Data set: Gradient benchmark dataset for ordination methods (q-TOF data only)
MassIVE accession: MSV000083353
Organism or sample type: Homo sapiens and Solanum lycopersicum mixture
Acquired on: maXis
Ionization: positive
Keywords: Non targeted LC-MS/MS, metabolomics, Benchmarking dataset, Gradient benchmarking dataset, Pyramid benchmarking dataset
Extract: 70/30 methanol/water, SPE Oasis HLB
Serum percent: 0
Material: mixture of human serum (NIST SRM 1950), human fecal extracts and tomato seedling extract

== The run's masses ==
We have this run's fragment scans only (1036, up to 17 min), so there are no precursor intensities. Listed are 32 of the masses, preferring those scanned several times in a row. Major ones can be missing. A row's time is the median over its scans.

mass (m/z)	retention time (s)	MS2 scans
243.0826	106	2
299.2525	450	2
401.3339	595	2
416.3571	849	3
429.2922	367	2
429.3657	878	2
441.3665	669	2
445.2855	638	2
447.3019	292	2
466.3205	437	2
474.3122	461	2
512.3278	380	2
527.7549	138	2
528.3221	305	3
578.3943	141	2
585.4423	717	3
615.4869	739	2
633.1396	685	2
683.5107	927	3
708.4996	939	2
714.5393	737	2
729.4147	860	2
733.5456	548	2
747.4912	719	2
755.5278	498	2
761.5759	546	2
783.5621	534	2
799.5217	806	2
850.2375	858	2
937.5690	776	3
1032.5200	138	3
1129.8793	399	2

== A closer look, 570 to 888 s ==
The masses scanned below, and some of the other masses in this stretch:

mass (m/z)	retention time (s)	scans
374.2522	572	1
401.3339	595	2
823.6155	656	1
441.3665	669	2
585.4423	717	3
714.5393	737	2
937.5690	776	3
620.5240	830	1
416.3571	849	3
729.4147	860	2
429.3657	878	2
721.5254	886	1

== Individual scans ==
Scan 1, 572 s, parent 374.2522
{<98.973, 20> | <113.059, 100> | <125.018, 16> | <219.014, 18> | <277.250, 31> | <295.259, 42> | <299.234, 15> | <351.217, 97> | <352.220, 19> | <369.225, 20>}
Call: Ion formula probably C19H36NO6+. Much of the strong signal is not assigned to this ion.

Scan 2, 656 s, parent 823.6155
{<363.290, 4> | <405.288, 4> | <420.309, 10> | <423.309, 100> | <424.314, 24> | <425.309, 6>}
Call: Ion formula probably C46H88NaO10+. (p = 0.81)

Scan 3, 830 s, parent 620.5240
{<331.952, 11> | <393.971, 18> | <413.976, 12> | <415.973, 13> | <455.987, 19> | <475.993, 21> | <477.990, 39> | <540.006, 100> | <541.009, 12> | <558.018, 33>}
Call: Ion formula probably C38H70NO5+. Much of the strong signal is not assigned to this ion.

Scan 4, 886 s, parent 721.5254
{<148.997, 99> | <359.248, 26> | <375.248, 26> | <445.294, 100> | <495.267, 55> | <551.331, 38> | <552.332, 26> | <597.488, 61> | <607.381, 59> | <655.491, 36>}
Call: Ion formula probably C40H74NaO9+. This ion alone may not settle the call. (p = 0.84).
Peaks:
m/z 375.248 C21H36NaO4+
m/z 445.294 C25H42NaO5+
m/z 607.381 C32H56NaO9+

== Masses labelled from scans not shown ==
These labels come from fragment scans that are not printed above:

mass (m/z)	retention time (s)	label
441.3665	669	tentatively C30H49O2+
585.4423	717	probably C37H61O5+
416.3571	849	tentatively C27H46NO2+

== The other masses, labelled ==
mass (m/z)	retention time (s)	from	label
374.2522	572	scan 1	tentatively C19H36NO6+ (the spectrum may be mixed)
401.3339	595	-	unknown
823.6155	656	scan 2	tentatively C46H88NaO10+
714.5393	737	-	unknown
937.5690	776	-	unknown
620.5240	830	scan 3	tentatively C38H70NO5+ (the spectrum may be mixed)
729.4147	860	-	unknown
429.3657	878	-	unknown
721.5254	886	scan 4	tentatively C40H74NaO9+